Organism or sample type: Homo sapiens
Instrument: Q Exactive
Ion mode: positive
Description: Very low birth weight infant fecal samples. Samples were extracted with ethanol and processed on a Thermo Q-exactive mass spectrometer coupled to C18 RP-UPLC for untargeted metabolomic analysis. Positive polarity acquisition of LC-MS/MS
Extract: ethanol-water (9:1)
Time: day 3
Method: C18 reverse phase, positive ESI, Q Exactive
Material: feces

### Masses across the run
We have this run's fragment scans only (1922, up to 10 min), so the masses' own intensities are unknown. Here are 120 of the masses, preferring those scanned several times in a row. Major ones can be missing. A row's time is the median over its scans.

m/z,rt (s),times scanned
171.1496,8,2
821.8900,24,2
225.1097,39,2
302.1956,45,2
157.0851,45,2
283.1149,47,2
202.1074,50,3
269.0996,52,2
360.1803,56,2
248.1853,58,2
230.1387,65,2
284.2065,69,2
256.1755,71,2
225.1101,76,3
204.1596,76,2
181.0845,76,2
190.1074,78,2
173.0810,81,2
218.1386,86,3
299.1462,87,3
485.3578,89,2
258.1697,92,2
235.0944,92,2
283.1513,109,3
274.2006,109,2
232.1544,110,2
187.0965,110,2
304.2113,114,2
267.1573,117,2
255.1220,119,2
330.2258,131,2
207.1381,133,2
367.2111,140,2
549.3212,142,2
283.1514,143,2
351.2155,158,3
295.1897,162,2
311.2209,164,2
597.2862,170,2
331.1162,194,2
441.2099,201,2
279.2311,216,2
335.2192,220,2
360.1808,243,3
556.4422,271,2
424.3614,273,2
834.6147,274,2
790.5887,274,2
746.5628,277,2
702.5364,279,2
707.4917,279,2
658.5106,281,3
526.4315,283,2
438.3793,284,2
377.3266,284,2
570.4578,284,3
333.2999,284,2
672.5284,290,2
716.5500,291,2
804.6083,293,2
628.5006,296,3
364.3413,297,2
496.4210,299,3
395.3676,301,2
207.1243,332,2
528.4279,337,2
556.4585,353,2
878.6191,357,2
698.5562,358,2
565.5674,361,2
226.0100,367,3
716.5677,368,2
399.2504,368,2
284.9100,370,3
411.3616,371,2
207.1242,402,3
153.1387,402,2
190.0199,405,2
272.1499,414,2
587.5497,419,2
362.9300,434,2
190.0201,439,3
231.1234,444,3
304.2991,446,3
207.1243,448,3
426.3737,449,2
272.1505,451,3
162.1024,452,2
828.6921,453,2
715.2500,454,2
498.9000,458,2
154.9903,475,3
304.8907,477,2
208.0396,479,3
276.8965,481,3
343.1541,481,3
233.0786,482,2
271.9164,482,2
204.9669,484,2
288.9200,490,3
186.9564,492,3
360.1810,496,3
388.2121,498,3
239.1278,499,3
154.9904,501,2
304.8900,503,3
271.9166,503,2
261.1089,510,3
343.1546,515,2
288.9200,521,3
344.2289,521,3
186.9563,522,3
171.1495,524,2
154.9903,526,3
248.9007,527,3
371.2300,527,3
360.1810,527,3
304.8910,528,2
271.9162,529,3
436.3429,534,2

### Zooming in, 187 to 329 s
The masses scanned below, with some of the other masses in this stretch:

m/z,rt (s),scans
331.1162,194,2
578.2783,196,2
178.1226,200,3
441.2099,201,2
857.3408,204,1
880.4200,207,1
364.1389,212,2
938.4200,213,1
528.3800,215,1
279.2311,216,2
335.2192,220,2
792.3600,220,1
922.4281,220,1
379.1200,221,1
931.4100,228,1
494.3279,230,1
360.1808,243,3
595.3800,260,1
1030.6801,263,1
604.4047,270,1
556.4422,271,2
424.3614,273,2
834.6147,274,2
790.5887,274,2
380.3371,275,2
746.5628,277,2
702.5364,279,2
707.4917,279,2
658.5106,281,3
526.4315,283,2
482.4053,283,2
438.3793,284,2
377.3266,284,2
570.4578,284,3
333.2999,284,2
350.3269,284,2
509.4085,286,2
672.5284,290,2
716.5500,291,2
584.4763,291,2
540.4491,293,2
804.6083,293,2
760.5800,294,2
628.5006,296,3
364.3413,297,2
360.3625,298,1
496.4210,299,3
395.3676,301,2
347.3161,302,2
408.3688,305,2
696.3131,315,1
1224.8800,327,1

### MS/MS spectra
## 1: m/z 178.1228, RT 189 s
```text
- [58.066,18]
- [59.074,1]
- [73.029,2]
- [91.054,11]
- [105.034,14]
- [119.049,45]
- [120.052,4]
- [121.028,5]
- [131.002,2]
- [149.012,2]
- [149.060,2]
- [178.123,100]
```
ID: Ion formula C11H16NO+; adduct and structure open. (p = 1.00).
Peaks: 178.123 = C11H16NO+ precursor; 119.049 = C8H7O+ (C3H9N lost); 105.034 = C7H5O+ (C4H11N lost); 91.054 = C7H7+ (C4H9NO lost); 58.066 = C3H8N+
Ranked candidates for C11H16NO [M]+: 16% (2-formylphenyl)methyl-trimethylazanium, C[N+](C)(C)Cc1ccccc1C=O; 9% trimethyl(phenacyl)azanium, C[N+](C)(C)CC(=O)c1ccccc1; 6% (3-formylphenyl)methyl-trimethylazanium, C[N+](C)(C)Cc1cccc(C=O)c1; 69% something else

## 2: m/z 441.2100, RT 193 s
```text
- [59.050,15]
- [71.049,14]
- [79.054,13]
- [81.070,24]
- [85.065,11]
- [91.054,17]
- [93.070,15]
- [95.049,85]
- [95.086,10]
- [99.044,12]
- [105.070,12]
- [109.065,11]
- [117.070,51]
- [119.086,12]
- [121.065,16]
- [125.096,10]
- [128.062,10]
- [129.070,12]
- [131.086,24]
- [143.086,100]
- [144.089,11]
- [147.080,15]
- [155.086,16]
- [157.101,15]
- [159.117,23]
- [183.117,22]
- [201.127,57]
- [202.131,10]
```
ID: C22H33O9+; most likely C22H32O9 as [M+H]+. No structure assigned. (p = 0.85).
Peaks: 201.127 = C14H17O+; 183.117 = C14H15+; 159.117 = C12H15+; 157.101 = C12H13+; 155.086 = C12H11+; 147.080 = C10H11O+; 143.086 = C11H11+; 131.086 = C10H11+; 129.070 = C10H9+; 125.096 = C8H13O+; 121.065 = C8H9O+; 119.086 = C9H11+; 117.070 = C9H9+; 109.065 = C7H9O+; 105.070 = C8H9+; 99.044 = C5H7O2+; 95.086 = C7H11+; 95.049 = C6H7O+; 93.070 = C7H9+; 91.054 = C7H7+; 85.065 = C5H9O+; 81.070 = C6H9+; 79.054 = C6H7+; 71.049 = C4H7O+; 59.050 = C3H7O+

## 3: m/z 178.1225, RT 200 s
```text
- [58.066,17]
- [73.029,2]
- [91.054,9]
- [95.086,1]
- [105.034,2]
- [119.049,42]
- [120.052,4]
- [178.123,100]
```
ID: Ion formula C11H16NO+; adduct and structure open. (p = 1.00). Likely class: Benzene and substituted derivatives.
Peaks: 178.123 = C11H16NO+ precursor; 119.049 = C8H7O+ (C3H9N lost); 105.034 = C7H5O+ (C4H11N lost); 91.054 = C7H7+ (C4H9NO lost); 58.066 = C3H8N+
Ranked candidates for C11H16NO [M]+: 34% (3-formylphenyl)methyl-trimethylazanium, C[N+](C)(C)Cc1cccc(C=O)c1; 27% (2-formylphenyl)methyl-trimethylazanium, C[N+](C)(C)Cc1ccccc1C=O; 16% trimethyl(phenacyl)azanium, C[N+](C)(C)CC(=O)c1ccccc1; 4% (4-formylphenyl)methyl-trimethylazanium, C[N+](C)(C)Cc1ccc(C=O)cc1; 19% something else

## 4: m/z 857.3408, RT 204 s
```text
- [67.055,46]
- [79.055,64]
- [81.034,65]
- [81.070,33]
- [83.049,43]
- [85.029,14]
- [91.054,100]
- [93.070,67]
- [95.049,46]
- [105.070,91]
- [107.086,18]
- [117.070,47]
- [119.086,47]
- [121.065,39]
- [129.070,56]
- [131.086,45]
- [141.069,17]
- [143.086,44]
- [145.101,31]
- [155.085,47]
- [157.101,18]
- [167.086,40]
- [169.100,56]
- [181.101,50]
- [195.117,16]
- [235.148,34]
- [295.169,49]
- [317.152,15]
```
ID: Tentative composition C38H58NaO20+. This spectrum alone may not be enough to confirm it. (p = 0.52).
Peaks: 295.169 = C20H23O2+; 235.148 = C18H19+; 195.117 = C15H15+; 181.101 = C14H13+; 169.100 = C13H13+; 167.086 = C13H11+; 157.101 = C12H13+; 155.085 = C12H11+; 145.101 = C11H13+; 143.086 = C11H11+; 141.069 = C11H9+; 131.086 = C10H11+; 129.070 = C10H9+; 121.065 = C8H9O+; 119.086 = C9H11+; 117.070 = C9H9+; 107.086 = C8H11+; 105.070 = C8H9+; 95.049 = C6H7O+; 93.070 = C7H9+; 91.054 = C7H7+; 85.029 = C4H5O2+; 83.049 = C5H7O+; 81.070 = C6H9+; 81.034 = C5H5O+; 79.055 = C6H7+; 67.055 = C5H7+
Ranked candidates for C38H58O20 [M+Na]+: 10% CC(=O)OC(C)CC(=O)OC(C)CC(=O)OC(C)CC(=O)OC(C)CC(=O)OC(C)CC(=O)OC(C)CC(=O)OC(C)CC(=O)OC(C)CC(=O)OC(C)CC(=O)O (in silico); 90% something else

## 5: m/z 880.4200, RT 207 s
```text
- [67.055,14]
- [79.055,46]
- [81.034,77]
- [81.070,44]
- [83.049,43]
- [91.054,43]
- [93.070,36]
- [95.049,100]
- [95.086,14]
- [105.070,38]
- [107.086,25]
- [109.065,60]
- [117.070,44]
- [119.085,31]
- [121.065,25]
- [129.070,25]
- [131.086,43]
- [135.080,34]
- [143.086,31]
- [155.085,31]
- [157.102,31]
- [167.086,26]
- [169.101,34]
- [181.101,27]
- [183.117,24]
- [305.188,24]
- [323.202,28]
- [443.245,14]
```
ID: Small ions: 169.101 C13H13+, 157.102 C12H13+, 155.085 C12H11+, 143.086 C11H11+, 131.086 C10H11+, 129.070 C10H9+, 119.085 C9H11+, 117.070 C9H9+, 107.086 C8H11+, 105.070 C8H9+, 95.086 C7H11+, 93.070 C7H9+, 91.054 C7H7+, 81.070 C6H9+, 81.034 C5H5O+, 79.055 C6H7+, 67.055 C5H7+.

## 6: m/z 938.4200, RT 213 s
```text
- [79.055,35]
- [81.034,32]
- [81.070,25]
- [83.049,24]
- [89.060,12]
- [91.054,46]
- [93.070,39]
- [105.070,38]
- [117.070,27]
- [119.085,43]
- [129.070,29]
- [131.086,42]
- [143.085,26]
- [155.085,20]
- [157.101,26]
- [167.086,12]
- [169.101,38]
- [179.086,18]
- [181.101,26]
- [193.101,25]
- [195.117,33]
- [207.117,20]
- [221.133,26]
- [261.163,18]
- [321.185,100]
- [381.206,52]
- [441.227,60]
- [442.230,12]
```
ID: Small ions: 169.101 C13H13+, 157.101 C12H13+, 155.085 C12H11+, 143.085 C11H11+, 131.086 C10H11+, 129.070 C10H9+, 119.085 C9H11+, 117.070 C9H9+, 105.070 C8H9+, 93.070 C7H9+, 91.054 C7H7+, 89.060 C4H9O2+, 81.070 C6H9+, 81.034 C5H5O+, 79.055 C6H7+.

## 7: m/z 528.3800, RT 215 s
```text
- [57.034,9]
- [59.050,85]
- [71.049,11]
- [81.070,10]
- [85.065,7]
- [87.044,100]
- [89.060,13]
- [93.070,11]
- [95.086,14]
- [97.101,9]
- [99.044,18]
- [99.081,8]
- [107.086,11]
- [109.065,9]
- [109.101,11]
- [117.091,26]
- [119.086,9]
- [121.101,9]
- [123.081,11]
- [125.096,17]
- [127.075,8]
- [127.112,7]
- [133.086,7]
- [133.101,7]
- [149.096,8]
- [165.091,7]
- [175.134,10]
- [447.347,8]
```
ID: Small ions: 149.096 C10H13O+, 133.101 C10H13+, 121.101 C9H13+, 119.086 C9H11+, 109.101 C8H13+, 107.086 C8H11+, 97.101 C7H13+, 95.086 C7H11+, 93.070 C7H9+, 89.060 C4H9O2+, 87.044 C4H7O2+, 81.070 C6H9+, 71.049 C4H7O+, 59.050 C3H7O+, 57.034 C3H5O+. Tentative formulas, best first: C31H50N3O4+, score 0.18.

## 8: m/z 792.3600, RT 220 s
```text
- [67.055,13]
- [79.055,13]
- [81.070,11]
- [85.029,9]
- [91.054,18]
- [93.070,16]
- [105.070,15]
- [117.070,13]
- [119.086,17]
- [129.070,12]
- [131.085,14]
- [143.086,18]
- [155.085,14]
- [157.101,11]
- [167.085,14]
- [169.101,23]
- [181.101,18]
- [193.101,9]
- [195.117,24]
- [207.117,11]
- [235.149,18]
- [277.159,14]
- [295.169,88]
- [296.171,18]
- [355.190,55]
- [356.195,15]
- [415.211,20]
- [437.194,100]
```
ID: Small ions: 169.101 C13H13+, 157.101 C12H13+, 155.085 C12H11+, 143.086 C11H11+, 131.085 C10H11+, 129.070 C10H9+, 119.086 C9H11+, 117.070 C9H9+, 105.070 C8H9+, 93.070 C7H9+, 91.054 C7H7+, 85.029 C4H5O2+, 81.070 C6H9+, 79.055 C6H7+, 67.055 C5H7+.

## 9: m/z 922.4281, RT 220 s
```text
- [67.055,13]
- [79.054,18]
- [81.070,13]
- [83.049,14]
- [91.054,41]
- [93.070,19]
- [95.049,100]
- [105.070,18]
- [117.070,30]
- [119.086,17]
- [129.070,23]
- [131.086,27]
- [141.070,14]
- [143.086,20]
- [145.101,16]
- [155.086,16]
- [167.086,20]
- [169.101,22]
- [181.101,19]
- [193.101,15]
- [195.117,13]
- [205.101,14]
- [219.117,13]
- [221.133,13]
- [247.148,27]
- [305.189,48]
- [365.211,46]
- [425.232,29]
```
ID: Small ions: 169.101 C13H13+, 155.086 C12H11+, 145.101 C11H13+, 143.086 C11H11+, 141.070 C11H9+, 131.086 C10H11+, 129.070 C10H9+, 119.086 C9H11+, 117.070 C9H9+, 105.070 C8H9+, 93.070 C7H9+, 91.054 C7H7+, 83.049 C5H7O+, 81.070 C6H9+, 79.054 C6H7+, 67.055 C5H7+.

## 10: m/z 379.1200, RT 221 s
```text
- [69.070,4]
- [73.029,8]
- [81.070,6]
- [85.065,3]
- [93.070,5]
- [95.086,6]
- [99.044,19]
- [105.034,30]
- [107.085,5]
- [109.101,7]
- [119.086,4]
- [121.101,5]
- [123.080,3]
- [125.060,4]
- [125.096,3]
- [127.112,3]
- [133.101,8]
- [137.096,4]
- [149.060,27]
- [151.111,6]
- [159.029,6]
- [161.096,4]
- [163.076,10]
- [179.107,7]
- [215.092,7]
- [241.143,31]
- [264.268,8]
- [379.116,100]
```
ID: Small ions: 133.101 C10H13+, 127.112 C8H15O+, 121.101 C9H13+, 119.086 C9H11+, 109.101 C8H13+, 107.085 C8H11+, 95.086 C7H11+, 93.070 C7H9+, 81.070 C6H9+, 73.029 C3H5O2+, 69.070 C5H9+. Tentative formulas, best first: C19H23O6S+, score 0.42.

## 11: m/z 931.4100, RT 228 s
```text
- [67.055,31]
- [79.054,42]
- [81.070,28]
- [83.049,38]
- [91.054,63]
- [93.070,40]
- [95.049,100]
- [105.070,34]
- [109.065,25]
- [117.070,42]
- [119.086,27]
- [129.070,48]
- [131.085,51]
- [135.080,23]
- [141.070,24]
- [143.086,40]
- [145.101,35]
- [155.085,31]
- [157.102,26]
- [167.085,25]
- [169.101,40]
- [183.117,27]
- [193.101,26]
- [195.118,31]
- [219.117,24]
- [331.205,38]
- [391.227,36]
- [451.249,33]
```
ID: Small ions: 169.101 C13H13+, 157.102 C12H13+, 155.085 C12H11+, 145.101 C11H13+, 143.086 C11H11+, 141.070 C11H9+, 131.085 C10H11+, 129.070 C10H9+, 119.086 C9H11+, 117.070 C9H9+, 109.065 C7H9O+, 105.070 C8H9+, 93.070 C7H9+, 91.054 C7H7+, 83.049 C5H7O+, 81.070 C6H9+, 79.054 C6H7+, 67.055 C5H7+.

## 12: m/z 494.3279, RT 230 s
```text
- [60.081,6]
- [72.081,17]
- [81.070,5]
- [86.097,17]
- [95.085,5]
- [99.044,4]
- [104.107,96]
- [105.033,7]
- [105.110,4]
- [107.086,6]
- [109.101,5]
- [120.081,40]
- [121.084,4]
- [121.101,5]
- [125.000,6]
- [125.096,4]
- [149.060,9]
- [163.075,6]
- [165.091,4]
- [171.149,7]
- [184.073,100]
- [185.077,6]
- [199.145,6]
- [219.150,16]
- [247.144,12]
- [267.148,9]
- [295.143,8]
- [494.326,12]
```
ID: Small ions: 120.081 C8H10N+, 109.101 C8H13+, 107.086 C8H11+, 104.107 C5H14NO+, 95.085 C7H11+, 86.097 C5H12N+, 72.081 C4H10N+, 60.081 C3H10N+.

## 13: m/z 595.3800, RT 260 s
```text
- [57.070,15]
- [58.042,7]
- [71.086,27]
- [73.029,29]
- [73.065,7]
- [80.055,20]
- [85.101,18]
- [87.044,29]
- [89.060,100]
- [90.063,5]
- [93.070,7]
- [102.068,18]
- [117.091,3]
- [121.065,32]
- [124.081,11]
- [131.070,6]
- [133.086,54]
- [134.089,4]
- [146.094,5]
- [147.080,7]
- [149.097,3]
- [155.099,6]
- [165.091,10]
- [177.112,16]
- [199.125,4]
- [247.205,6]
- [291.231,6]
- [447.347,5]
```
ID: [M+Na]+ of C31H56O9; best candidate, uncertain: CCCCCCCCCc1ccc(OCCOCCOCCOCCOCCOCCOCCOCCO)cc1. (p = 0.70).
Peaks: 291.231 = C19H31O2+; 247.205 = C17H27O+; 165.091 = C10H13O2+; 147.080 = C10H11O+; 131.070 = C6H11O3+; 121.065 = C8H9O+; 93.070 = C7H9+; 87.044 = C4H7O2+; 85.101 = C6H13+; 73.065 = C4H9O+; 73.029 = C3H5O2+; 71.086 = C5H11+; 57.070 = C4H9+
Ranked candidates for C31H56O9 [M+Na]+: 70% CCCCCCCCCc1ccc(OCCOCCOCCOCCOCCOCCOCCOCCO)cc1; 30% something else

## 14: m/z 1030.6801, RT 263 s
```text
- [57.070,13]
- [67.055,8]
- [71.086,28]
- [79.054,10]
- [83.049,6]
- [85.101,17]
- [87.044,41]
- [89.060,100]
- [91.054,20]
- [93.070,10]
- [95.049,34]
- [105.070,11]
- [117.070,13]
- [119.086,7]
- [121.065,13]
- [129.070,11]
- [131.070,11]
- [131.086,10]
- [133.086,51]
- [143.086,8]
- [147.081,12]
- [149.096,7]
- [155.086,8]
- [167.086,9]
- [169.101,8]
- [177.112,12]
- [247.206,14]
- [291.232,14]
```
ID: Small ions: 169.101 C13H13+, 155.086 C12H11+, 149.096 C10H13O+, 143.086 C11H11+, 131.086 C10H11+, 129.070 C10H9+, 119.086 C9H11+, 117.070 C9H9+, 105.070 C8H9+, 93.070 C7H9+, 91.054 C7H7+, 89.060 C4H9O2+, 87.044 C4H7O2+, 85.101 C6H13+, 83.049 C5H7O+, 79.054 C6H7+, 71.086 C5H11+, 67.055 C5H7+, 57.070 C4H9+.

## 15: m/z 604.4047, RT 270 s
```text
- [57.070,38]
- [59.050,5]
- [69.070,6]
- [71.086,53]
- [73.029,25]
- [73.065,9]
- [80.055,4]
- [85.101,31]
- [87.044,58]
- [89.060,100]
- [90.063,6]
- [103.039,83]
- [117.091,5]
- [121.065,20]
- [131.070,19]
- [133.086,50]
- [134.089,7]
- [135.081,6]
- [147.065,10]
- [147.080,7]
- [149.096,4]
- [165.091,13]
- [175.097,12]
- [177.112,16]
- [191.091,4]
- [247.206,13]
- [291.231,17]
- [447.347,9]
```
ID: Tentatively CCCCCCCCCc1ccc(OCCOCCOCCOCCOCCOCCOCCOCC(=O)O)cc1 or a related isomer (C31H54O10, [M+NH4]+). (p = 0.52). Likely class: Phenol ethers.
Peaks: 447.347 = C28H47O4+; 291.231 = C19H31O2+; 247.206 = C17H27O+; 191.091 = C8H15O5+; 177.112 = C8H17O4+; 175.097 = C8H15O4+; 165.091 = C10H13O2+; 149.096 = C10H13O+; 147.080 = C10H11O+; 147.065 = C6H11O4+; 135.081 = C9H11O+; 133.086 = C6H13O3+; 131.070 = C6H11O3+; 121.065 = C8H9O+; 117.091 = C6H13O2+; 103.039 = C4H7O3+; 89.060 = C4H9O2+; 87.044 = C4H7O2+; 85.101 = C6H13+; 73.065 = C4H9O+; 73.029 = C3H5O2+; 71.086 = C5H11+; 69.070 = C5H9+; 59.050 = C3H7O+; 57.070 = C4H9+
Ranked candidates for C31H54O10 [M+NH4]+: 39% CCCCCCCCCc1ccc(OCCOCCOCCOCCOCCOCCOCCOCC(=O)O)cc1; 5% CCC(C)CCC(CC)c1ccc(OCCOCCOCCOCCOCCOCCOCCOCC(=O)O)cc1; 3% CCCCCCC(C)(C)c1ccc(OCCOCCOCCOCCOCCOCCOCCOCC(=O)O)cc1 (in silico); 53% something else

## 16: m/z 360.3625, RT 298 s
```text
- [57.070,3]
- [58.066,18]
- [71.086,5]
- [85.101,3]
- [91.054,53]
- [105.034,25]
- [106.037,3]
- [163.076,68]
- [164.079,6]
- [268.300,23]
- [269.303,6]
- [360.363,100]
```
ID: [M]+ of C25H46N: Cetalkonium, CCCCCCCCCCCCCCCC[N+](C)(C)Cc1ccccc1, or an isomer much like it. (p = 0.97). Likely class: Benzene and substituted derivatives.
Peaks: 360.363 = C25H46N+ precursor; 268.300 = C18H38N+ (C7H8 lost); 91.054 = C7H7+; 85.101 = C6H13+; 71.086 = C5H11+; 58.066 = C3H8N+; 57.070 = C4H9+

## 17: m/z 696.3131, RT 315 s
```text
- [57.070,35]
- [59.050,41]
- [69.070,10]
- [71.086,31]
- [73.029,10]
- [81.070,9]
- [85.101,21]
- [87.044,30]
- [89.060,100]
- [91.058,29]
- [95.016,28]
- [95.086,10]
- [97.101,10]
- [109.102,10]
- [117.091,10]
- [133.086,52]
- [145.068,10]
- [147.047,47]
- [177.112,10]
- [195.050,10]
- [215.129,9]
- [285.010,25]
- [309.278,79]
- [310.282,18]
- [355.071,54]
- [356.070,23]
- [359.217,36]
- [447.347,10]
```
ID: Small ions: 109.102 C8H13+, 97.101 C7H13+, 95.086 C7H11+, 89.060 C4H9O2+, 87.044 C4H7O2+, 85.101 C6H13+, 81.070 C6H9+, 73.029 C3H5O2+, 71.086 C5H11+, 69.070 C5H9+, 59.050 C3H7O+, 57.070 C4H9+.

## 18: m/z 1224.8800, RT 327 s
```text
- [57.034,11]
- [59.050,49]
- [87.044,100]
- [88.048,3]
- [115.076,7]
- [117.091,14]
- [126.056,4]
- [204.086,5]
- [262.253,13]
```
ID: Small ions: 115.076 C6H11O2+, 87.044 C4H7O2+, 59.050 C3H7O+, 57.034 C3H5O+.

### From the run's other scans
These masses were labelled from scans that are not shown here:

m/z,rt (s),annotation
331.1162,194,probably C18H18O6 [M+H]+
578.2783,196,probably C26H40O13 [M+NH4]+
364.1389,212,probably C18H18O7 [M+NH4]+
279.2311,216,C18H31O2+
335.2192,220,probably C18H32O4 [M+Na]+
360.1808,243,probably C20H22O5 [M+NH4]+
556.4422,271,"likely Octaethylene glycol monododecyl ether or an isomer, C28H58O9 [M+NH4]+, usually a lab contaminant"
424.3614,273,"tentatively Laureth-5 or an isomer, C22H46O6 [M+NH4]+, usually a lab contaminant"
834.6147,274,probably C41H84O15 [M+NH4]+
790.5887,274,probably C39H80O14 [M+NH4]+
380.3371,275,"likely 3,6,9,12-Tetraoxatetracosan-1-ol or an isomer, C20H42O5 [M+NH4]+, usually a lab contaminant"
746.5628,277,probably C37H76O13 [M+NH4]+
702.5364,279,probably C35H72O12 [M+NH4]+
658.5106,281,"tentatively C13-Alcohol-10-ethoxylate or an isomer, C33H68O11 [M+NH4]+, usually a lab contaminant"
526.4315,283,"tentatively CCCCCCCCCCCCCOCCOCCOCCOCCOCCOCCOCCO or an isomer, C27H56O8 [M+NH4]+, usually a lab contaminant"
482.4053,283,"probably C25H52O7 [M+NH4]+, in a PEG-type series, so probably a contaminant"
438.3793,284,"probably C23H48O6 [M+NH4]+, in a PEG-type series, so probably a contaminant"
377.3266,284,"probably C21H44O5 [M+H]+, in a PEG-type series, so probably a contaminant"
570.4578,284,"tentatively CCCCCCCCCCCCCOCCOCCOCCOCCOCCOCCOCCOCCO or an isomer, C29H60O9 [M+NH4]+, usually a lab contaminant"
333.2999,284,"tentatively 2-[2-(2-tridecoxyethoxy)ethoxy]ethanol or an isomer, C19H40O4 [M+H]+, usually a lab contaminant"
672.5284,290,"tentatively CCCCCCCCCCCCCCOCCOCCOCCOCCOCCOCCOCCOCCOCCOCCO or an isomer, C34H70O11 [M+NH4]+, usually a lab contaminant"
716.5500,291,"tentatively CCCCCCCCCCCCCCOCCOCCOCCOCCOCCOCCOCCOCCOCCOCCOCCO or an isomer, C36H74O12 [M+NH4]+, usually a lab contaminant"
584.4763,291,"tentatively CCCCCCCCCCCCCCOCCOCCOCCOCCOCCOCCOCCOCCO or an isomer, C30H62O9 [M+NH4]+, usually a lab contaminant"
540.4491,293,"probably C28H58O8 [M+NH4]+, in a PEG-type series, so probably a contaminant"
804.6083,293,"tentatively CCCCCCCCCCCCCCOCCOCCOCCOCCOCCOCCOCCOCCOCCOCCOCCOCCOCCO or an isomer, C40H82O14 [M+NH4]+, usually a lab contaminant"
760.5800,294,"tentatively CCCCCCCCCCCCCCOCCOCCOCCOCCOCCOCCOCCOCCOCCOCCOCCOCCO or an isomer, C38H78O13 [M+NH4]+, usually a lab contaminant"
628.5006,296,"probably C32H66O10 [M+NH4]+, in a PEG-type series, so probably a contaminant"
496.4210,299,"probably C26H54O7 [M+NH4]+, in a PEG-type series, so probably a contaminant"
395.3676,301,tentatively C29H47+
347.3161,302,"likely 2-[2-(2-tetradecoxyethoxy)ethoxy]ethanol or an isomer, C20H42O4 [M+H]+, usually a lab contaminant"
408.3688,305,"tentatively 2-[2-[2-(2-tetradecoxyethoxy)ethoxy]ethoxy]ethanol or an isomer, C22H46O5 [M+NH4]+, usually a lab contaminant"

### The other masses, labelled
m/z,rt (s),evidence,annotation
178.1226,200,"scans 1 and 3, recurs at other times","C11H16NO+ (perhaps background, or a peak's tail)"
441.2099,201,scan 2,probably C22H32O9 [M+H]+
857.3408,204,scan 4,tentatively C38H58NaO20+
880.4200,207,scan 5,not assigned
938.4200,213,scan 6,not assigned
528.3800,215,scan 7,not assigned
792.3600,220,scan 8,not assigned
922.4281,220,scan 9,not assigned
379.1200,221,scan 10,not assigned
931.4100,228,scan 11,not assigned
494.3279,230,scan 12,not assigned
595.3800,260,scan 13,"tentatively CCCCCCCCCc1ccc(OCCOCCOCCOCCOCCOCCOCCOCCO)cc1, C31H56O9 [M+Na]+, usually a lab contaminant"
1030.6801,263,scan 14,not assigned
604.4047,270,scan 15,"tentatively CCCCCCCCCc1ccc(OCCOCCOCCOCCOCCOCCOCCOCC(=O)O)cc1 or an isomer, C31H54O10 [M+NH4]+, usually a lab contaminant"
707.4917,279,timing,probably [M+Na]+ of the molecule that gives 702.5364 (C35H72O12)
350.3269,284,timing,"probably [M+NH4]+ of the molecule that gives 333.2999 (tentatively 2-[2-(2-tridecoxyethoxy)ethoxy]ethanol or an isomer), usually a lab contaminant"
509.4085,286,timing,"probably [M+H]+ of the molecule that gives 526.4315 (tentatively CCCCCCCCCCCCCOCCOCCOCCOCCOCCOCCOCCO or an isomer), usually a lab contaminant"
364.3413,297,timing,"probably [M+NH4]+ of the molecule that gives 347.3161 (likely 2-[2-(2-tetradecoxyethoxy)ethoxy]ethanol or an isomer), usually a lab contaminant"
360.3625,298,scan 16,"Cetalkonium or an isomer, C25H46N [M]+, usually a lab contaminant"
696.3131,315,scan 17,not assigned
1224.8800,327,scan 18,not assigned

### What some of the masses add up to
- At 279 s, 2 masses probably come from one molecule, C35H72O12: 702.5364 [M+NH4]+ and 707.4917 [M+Na]+.
- At 283 s, 2 masses probably come from one molecule, tentatively CCCCCCCCCCCCCOCCOCCOCCOCCOCCOCCOCCO or an isomer (C27H56O8), usually a lab contaminant: 526.4315 [M+NH4]+ and 509.4085 [M+H]+.
- At 284 s, 2 masses probably come from one molecule, tentatively 2-[2-(2-tridecoxyethoxy)ethoxy]ethanol or an isomer (C19H40O4), usually a lab contaminant: 333.2999 [M+H]+ and 350.3269 [M+NH4]+.
- At 302 s, 2 masses probably come from one molecule, likely 2-[2-(2-tetradecoxyethoxy)ethoxy]ethanol or an isomer (C20H42O4), usually a lab contaminant: 347.3161 [M+H]+ and 364.3413 [M+NH4]+.